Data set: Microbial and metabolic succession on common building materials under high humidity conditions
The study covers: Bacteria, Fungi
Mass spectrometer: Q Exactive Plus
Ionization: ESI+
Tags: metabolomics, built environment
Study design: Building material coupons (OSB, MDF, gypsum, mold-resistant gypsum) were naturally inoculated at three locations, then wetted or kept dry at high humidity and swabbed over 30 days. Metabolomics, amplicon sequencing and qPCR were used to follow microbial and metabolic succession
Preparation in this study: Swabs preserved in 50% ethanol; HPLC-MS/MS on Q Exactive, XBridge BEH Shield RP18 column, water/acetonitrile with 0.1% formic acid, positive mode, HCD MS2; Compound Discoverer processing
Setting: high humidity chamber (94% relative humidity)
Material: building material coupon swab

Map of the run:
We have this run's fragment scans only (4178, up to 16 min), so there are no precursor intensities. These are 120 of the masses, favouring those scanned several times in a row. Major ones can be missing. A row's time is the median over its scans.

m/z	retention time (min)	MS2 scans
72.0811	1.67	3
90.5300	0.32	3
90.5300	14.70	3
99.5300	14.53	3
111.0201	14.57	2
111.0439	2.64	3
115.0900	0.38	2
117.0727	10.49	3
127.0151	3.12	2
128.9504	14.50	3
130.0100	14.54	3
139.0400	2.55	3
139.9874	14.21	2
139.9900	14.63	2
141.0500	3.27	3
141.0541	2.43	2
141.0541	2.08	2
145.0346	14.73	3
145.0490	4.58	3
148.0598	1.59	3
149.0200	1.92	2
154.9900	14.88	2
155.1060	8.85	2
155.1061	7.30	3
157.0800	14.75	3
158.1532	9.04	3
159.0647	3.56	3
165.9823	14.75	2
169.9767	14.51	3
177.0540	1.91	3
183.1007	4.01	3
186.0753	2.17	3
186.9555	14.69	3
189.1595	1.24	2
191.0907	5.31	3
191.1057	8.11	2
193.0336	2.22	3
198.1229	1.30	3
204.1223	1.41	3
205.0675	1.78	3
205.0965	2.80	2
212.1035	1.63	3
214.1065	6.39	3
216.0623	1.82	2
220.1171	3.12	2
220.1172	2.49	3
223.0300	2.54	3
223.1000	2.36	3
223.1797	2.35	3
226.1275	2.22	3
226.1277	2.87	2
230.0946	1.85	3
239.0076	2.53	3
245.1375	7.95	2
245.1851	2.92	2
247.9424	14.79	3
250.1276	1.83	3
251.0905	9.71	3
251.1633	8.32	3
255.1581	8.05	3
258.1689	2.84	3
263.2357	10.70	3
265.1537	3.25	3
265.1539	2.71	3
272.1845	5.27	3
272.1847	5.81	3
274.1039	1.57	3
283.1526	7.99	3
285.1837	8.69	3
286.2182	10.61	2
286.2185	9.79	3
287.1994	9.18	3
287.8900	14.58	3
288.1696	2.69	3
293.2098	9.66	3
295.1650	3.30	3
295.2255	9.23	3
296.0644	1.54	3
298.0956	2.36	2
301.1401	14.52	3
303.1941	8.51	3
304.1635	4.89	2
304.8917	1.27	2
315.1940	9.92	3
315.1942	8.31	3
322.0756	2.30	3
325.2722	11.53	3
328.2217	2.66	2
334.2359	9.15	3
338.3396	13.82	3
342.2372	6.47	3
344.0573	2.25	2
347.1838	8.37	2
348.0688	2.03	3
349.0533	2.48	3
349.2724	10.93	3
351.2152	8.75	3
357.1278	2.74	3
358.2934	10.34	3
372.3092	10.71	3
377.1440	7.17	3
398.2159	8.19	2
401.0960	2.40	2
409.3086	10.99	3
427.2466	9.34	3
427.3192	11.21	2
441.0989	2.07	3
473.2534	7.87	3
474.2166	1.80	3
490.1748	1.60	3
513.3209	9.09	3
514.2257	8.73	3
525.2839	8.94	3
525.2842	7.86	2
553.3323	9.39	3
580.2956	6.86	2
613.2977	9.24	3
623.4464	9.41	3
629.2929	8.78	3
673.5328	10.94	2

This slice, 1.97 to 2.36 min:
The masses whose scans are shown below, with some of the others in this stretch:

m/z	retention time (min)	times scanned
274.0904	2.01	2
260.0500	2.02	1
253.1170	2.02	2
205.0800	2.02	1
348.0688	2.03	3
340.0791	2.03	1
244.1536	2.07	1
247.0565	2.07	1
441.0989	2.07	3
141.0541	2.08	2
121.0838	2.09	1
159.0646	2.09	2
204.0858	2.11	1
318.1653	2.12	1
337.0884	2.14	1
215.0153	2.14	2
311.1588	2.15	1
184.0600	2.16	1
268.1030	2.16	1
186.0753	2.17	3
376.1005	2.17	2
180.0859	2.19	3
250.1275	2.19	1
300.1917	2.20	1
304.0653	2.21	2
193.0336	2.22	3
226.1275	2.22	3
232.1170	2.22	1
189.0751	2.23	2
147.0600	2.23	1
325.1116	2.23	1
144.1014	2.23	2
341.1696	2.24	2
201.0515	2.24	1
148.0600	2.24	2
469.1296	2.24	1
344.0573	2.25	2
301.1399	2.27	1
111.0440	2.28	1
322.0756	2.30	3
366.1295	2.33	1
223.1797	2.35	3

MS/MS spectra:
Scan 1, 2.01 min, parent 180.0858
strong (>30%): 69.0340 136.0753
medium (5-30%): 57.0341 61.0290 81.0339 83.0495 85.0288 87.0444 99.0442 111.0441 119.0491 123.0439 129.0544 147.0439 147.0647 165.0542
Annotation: Composition C6H14NO5+; not identified further.
Peak formulas, by exact mass: 57.0341 C3H5O+ | 61.0290 C2H5O2+ | 69.0340 C4H5O+ | 81.0339 C5H5O+ | 83.0495 C5H7O+ | 85.0288 C4H5O2+ | 87.0444 C4H7O2+ | 99.0442 C5H7O2+

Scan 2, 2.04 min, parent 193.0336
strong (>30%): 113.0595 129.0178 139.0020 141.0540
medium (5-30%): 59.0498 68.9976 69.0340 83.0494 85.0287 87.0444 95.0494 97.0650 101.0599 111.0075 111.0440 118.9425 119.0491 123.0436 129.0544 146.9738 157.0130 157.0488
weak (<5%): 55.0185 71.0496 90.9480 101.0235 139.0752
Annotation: Ion C6H9O7+, likely [M+H]+ of C6H8O7; structure open.

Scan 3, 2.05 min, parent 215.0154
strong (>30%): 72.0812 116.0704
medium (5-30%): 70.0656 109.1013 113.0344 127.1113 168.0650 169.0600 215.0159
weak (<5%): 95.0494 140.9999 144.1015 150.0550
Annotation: Comes out with scan 2, and together they fit one molecule, C6H8O7, as [M+H]+ there and [M+Na]+ here. Without that clue: Not annotated.

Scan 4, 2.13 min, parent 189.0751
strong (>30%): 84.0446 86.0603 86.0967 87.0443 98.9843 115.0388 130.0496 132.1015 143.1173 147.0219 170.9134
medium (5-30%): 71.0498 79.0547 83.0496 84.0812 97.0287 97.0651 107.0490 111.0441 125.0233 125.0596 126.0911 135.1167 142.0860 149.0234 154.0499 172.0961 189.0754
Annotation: Neutral losses: CH2O2 + H2O to 125.0596. By mass alone: 130.0496 C5H8NO3+, 126.0911 C7H12NO+, 125.0596 C7H9O2+, 115.0388 C5H7O3+, 111.0441 C6H7O2+, 97.0651 C6H9O+, 97.0287 C5H5O2+, 87.0443 C4H7O2+, 86.0603 C4H8NO+, 84.0812 C5H10N+, 84.0446 C4H6NO+, 83.0496 C5H7O+, 79.0547 C6H7+, 71.0498 C4H7O+. Possible markers: 84.0812 (lysine or pipecolate immonium), 84.0446 (glutamate or glutamine fragment).

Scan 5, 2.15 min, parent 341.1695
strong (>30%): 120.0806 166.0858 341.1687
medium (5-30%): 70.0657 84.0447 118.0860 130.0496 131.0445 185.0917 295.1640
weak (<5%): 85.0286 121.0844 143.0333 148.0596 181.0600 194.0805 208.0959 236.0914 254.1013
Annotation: Ion C16H25N2O6+, likely [M+H]+ of C16H24N2O6; structure open. Likely class: Carboxylic acids and derivatives.
Candidates for C16H24N2O6 [M+H]+, with the chance of each: Miridesap, O=C(O)C1CCCN1C(=O)CCCCC(=O)N1CCCC1C(=O)O (10%) | other (90%)
Peak formulas, by exact mass: 70.0657 C4H8N+ | 84.0447 C4H6NO+ | 85.0286 C4H5O2+ | 118.0860 C5H12NO2+ | 120.0806 C8H10N+ | 130.0496 C5H8NO3+ | 131.0445 C4H7N2O3+ | 143.0333 C6H7O4+ | 148.0596 C5H10NO4+ | 166.0858 C9H12NO2+ | 181.0600 C8H9N2O3+ | 185.0917 C8H13N2O3+ | 194.0805 C10H12NO3+ | 208.0959 C11H14NO3+ | 236.0914 C12H14NO4+ | 254.1013 C12H16NO5+ | 295.1640 C15H23N2O4+ | 341.1687 C16H25N2O6+ (precursor)

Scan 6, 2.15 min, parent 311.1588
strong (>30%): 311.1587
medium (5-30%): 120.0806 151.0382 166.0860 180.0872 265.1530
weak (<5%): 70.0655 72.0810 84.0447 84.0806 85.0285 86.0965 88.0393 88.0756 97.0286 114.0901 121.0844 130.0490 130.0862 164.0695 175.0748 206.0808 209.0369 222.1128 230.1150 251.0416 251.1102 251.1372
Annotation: Ion C15H23N2O5+, likely [M+H]+ of C15H22N2O5; structure open.
Peak formulas, by exact mass: 70.0655 C4H8N+ | 72.0810 C4H10N+ | 84.0447 C4H6NO+ | 84.0806 C5H10N+ | 85.0285 C4H5O2+ | 86.0965 C5H12N+ | 88.0393 C3H6NO2+ | 88.0756 C4H10NO+ | 97.0286 C5H5O2+ | 120.0806 C8H10N+ | 130.0490 C5H8NO3+ | 130.0862 C6H12NO2+ | 151.0382 C8H7O3+ | 164.0695 C9H10NO2+ | 166.0860 C9H12NO2+ | 175.0748 C11H11O2+ | 180.0872 C6H14NO5+ | 206.0808 C11H12NO3+ | 222.1128 C12H16NO3+ | 311.1587 C15H23N2O5+ (precursor)

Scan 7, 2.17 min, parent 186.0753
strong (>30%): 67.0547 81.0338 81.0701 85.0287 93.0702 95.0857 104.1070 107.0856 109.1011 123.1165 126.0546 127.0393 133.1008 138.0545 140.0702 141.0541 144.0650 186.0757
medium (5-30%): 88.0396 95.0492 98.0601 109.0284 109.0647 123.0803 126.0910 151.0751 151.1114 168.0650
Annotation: Composition C8H12NO4+; not identified further. This scan alone may not settle the call.
Peak formulas, by exact mass: 67.0547 C5H7+ | 81.0338 C5H5O+ | 81.0701 C6H9+ | 85.0287 C4H5O2+ | 88.0396 C3H6NO2+ | 93.0702 C7H9+ | 95.0492 C6H7O+ | 95.0857 C7H11+ | 98.0601 C5H8NO+ | 109.0284 C6H5O2+ | 109.0647 C7H9O+ | 126.0546 C6H8NO2+ | 127.0393 C6H7O3+ | 138.0545 C7H8NO2+ | 140.0702 C7H10NO2+ | 141.0541 C7H9O3+ | 144.0650 C6H10NO3+ | 168.0650 C8H10NO3+ | 186.0757 C8H12NO4+ (precursor)

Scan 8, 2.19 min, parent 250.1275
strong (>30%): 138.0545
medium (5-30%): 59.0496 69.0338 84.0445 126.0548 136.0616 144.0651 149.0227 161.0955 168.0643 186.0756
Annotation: Tentatively CCOC1OC(CO)C(O)C(O)C1NC(C)=O (C10H19NO6, [M+H]+). Likely class: Organooxygen compounds.
Candidates for C10H19NO6 [M+H]+, with the chance of each: CCOC1OC(CO)C(O)C(O)C1NC(C)=O (63%) | other (37%)
Peak formulas, by exact mass: 59.0496 C3H7O+ | 69.0338 C4H5O+ | 84.0445 C4H6NO+ | 126.0548 C6H8NO2+ | 138.0545 C7H8NO2+ | 144.0651 C6H10NO3+ | 186.0756 C8H12NO4+

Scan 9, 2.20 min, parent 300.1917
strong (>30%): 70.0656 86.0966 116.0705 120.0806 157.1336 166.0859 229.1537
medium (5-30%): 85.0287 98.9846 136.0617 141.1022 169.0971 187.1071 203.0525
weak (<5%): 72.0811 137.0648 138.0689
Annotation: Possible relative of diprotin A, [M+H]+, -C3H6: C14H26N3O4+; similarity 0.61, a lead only. Tentative formulas, best first: C12H31NO5P+, score 0.32; C14H26N3O4+, score 0.08. By mass alone: 169.0971 C8H13N2O2+, 157.1336 C8H17N2O+, 141.1022 C7H13N2O+, 136.0617 C5H6N5+, 120.0806 C8H10N+, 116.0705 C5H10NO2+, 86.0966 C5H12N+, 85.0287 C4H5O2+, 70.0656 C4H8N+. Possible markers: 120.0806 (phenylalanine immonium), 86.0966 (leucine or isoleucine immonium), 70.0656 (proline immonium).

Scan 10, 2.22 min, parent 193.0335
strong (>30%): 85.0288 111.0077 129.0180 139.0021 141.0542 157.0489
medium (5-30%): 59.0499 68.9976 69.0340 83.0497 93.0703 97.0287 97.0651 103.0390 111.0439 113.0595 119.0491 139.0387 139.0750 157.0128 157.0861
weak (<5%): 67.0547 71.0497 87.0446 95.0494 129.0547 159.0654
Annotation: Ion C6H9O7+, likely [M+H]+ of C6H8O7; structure open.
Candidates for C6H8O7 [M+H]+, with the chance of each: Citric acid, O=C(O)CC(O)(CC(=O)O)C(=O)O (48%) | 2-(dioxiran-3-ylmethyl)-2-hydroxybutanedioic acid, O=C(O)CC(O)(CC1OO1)C(=O)O (6%) | 2-[(3R)-3,5,5-trihydroxy-2-oxooxolan-3-yl]acetic acid, O=C(O)CC1(O)CC(O)(O)OC1=O (3%) | other (43%)
Peak formulas, by exact mass: 59.0499 C3H7O+ | 68.9976 C3HO2+ | 69.0340 C4H5O+ | 71.0497 C4H7O+ | 85.0288 C4H5O2+ | 87.0446 C4H7O2+ | 97.0287 C5H5O2+ | 103.0390 C4H7O3+ | 111.0077 C5H3O3+ | 129.0180 C5H5O4+ | 157.0128 C6H5O5+

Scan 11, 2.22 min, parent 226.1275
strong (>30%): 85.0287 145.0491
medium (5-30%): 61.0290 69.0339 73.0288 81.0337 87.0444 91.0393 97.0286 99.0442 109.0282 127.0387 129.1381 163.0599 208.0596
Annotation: Tentatively Eleutheroside C, CCOC1OC(CO)C(O)C(O)C1O or a related isomer (C8H16O6, [M+NH4]+). Likely class: Organooxygen compounds.
Peak formulas, by exact mass: 61.0290 C2H5O2+ | 69.0339 C4H5O+ | 73.0288 C3H5O2+ | 81.0337 C5H5O+ | 85.0287 C4H5O2+ | 87.0444 C4H7O2+ | 91.0393 C3H7O3+ | 97.0286 C5H5O2+ | 99.0442 C5H7O2+ | 109.0282 C6H5O2+ | 127.0387 C6H7O3+ | 145.0491 C6H9O4+ | 163.0599 C6H11O5+

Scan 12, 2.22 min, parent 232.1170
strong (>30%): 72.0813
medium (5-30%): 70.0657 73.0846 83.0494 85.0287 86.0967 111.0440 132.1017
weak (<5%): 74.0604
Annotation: Composition C10H18NO5+; not identified further.
Peak formulas, by exact mass: 70.0657 C4H8N+ | 72.0813 C4H10N+ | 74.0604 C3H8NO+ | 83.0494 C5H7O+ | 85.0287 C4H5O2+ | 86.0967 C5H12N+ | 111.0440 C6H7O2+ | 132.1017 C6H14NO2+

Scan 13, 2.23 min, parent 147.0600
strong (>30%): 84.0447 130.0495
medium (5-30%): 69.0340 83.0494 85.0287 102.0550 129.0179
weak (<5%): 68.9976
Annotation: By mass alone: 84.0447 C4H6NO+, 83.0494 C5H7O+, 69.0340 C4H5O+. Possible markers: 84.0447 (glutamate or glutamine fragment).

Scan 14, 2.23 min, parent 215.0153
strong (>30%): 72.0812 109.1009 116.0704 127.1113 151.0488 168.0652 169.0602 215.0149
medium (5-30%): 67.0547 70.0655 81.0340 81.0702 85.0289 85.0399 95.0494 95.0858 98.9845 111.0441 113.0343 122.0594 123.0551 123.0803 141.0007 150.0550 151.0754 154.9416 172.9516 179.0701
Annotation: Comes out with scan 2, and together they fit one molecule, C6H8O7, as [M+H]+ there and [M+Na]+ here. Without that clue: By mass alone: 85.0289 C4H5O2+.

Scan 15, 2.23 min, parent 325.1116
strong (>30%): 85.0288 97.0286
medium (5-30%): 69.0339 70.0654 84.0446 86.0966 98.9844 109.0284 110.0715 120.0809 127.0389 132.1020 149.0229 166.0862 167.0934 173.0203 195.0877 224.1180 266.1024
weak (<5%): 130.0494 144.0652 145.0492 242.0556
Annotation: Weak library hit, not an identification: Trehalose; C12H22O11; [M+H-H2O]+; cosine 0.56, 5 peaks. By mass alone: 132.1020 C6H14NO2+, 127.0389 C6H7O3+, 120.0809 C8H10N+, 109.0284 C6H5O2+, 97.0286 C5H5O2+, 86.0966 C5H12N+, 85.0288 C4H5O2+, 84.0446 C4H6NO+, 70.0654 C4H8N+, 69.0339 C4H5O+. Possible markers: 120.0809 (phenylalanine immonium).

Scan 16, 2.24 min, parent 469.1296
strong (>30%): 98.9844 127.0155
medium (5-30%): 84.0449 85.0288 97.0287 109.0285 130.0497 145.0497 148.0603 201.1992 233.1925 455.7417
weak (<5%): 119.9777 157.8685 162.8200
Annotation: By mass alone: 130.0497 C5H8NO3+, 109.0285 C6H5O2+, 97.0287 C5H5O2+, 85.0288 C4H5O2+, 84.0449 C4H6NO+.

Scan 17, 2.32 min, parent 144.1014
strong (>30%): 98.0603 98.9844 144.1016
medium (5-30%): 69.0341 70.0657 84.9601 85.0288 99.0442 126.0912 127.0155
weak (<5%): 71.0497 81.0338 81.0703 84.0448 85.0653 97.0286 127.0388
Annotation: Composition C7H14NO2+; not identified further.
Peak formulas, by exact mass: 69.0341 C4H5O+ | 70.0657 C4H8N+ | 71.0497 C4H7O+ | 81.0338 C5H5O+ | 81.0703 C6H9+ | 84.0448 C4H6NO+ | 85.0288 C4H5O2+ | 85.0653 C5H9O+ | 98.0603 C5H8NO+ | 99.0442 C5H7O2+ | 126.0912 C7H12NO+ | 144.1016 C7H14NO2+ (precursor)

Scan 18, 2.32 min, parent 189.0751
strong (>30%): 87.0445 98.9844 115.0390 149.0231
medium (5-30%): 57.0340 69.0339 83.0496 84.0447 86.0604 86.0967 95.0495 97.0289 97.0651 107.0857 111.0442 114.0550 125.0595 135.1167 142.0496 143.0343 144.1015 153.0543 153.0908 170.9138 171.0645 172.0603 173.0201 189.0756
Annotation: Neutral losses: H2O to 171.0645, 2 H2O to 153.0543, CH2O2 + H2O to 125.0595, C5H8O4 to 57.0340. By mass alone: 142.0496 C6H8NO3+, 125.0595 C7H9O2+, 115.0390 C5H7O3+, 114.0550 C5H8NO2+, 111.0442 C6H7O2+, 97.0651 C6H9O+, 97.0289 C5H5O2+, 95.0495 C6H7O+, 87.0445 C4H7O2+, 86.0604 C4H8NO+, 84.0447 C4H6NO+, 83.0496 C5H7O+, 69.0339 C4H5O+, 57.0340 C3H5O+.

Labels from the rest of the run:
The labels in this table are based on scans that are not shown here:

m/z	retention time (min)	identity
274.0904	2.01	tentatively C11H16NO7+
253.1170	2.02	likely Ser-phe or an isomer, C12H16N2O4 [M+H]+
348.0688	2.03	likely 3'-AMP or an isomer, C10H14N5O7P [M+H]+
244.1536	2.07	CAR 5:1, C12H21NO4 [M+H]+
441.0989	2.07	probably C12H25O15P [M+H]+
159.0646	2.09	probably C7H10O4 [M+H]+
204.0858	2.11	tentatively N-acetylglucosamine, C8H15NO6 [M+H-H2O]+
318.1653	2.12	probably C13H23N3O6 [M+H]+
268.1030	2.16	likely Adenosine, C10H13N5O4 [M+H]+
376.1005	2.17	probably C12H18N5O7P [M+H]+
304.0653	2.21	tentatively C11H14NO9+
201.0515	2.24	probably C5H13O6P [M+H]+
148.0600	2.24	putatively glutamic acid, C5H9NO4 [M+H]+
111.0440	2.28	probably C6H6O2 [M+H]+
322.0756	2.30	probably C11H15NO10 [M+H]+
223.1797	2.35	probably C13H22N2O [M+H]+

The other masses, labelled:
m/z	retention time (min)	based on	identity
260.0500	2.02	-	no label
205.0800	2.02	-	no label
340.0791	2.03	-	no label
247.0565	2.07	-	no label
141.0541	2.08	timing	probably [M+H-H2O]+ of the molecule that gives 159.0646 (C7H10O4)
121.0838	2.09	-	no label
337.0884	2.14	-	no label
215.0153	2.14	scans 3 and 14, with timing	probably [M+Na]+ of the molecule that gives 193.0336 (C6H8O7)
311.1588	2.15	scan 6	probably C15H22N2O5 [M+H]+
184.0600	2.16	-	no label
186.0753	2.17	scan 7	probably C8H12NO4+
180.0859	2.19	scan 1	C6H14NO5+
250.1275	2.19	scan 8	tentatively CCOC1OC(CO)C(O)C(O)C1NC(C)=O, C10H19NO6 [M+H]+
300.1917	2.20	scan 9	no label
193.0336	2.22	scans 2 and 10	probably C6H8O7 [M+H]+
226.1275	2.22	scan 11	tentatively Eleutheroside C or an isomer, C8H16O6 [M+NH4]+
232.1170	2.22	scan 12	C10H18NO5+
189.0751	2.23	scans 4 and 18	no label
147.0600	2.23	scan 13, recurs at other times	no label (perhaps background, or a peak's tail)
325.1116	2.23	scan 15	no label
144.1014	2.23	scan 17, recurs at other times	C7H14NO2+ (perhaps background, or a peak's tail)
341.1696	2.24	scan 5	probably C16H24N2O6 [M+H]+
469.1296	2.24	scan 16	no label
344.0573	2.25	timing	probably [M+Na]+ of the molecule that gives 322.0756 (C11H15NO10)
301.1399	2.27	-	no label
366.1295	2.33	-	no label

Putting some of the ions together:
- At 2.09 min, 2 masses probably come from one molecule, C7H10O4: 159.0646 [M+H]+ and 141.0541 [M+H-H2O]+.
- At 2.22 min, 2 masses probably come from one molecule, C6H8O7: 193.0336 [M+H]+ and 215.0153 [M+Na]+.
- At 2.30 min, 2 masses probably come from one molecule, C11H15NO10: 322.0756 [M+H]+ and 344.0573 [M+Na]+.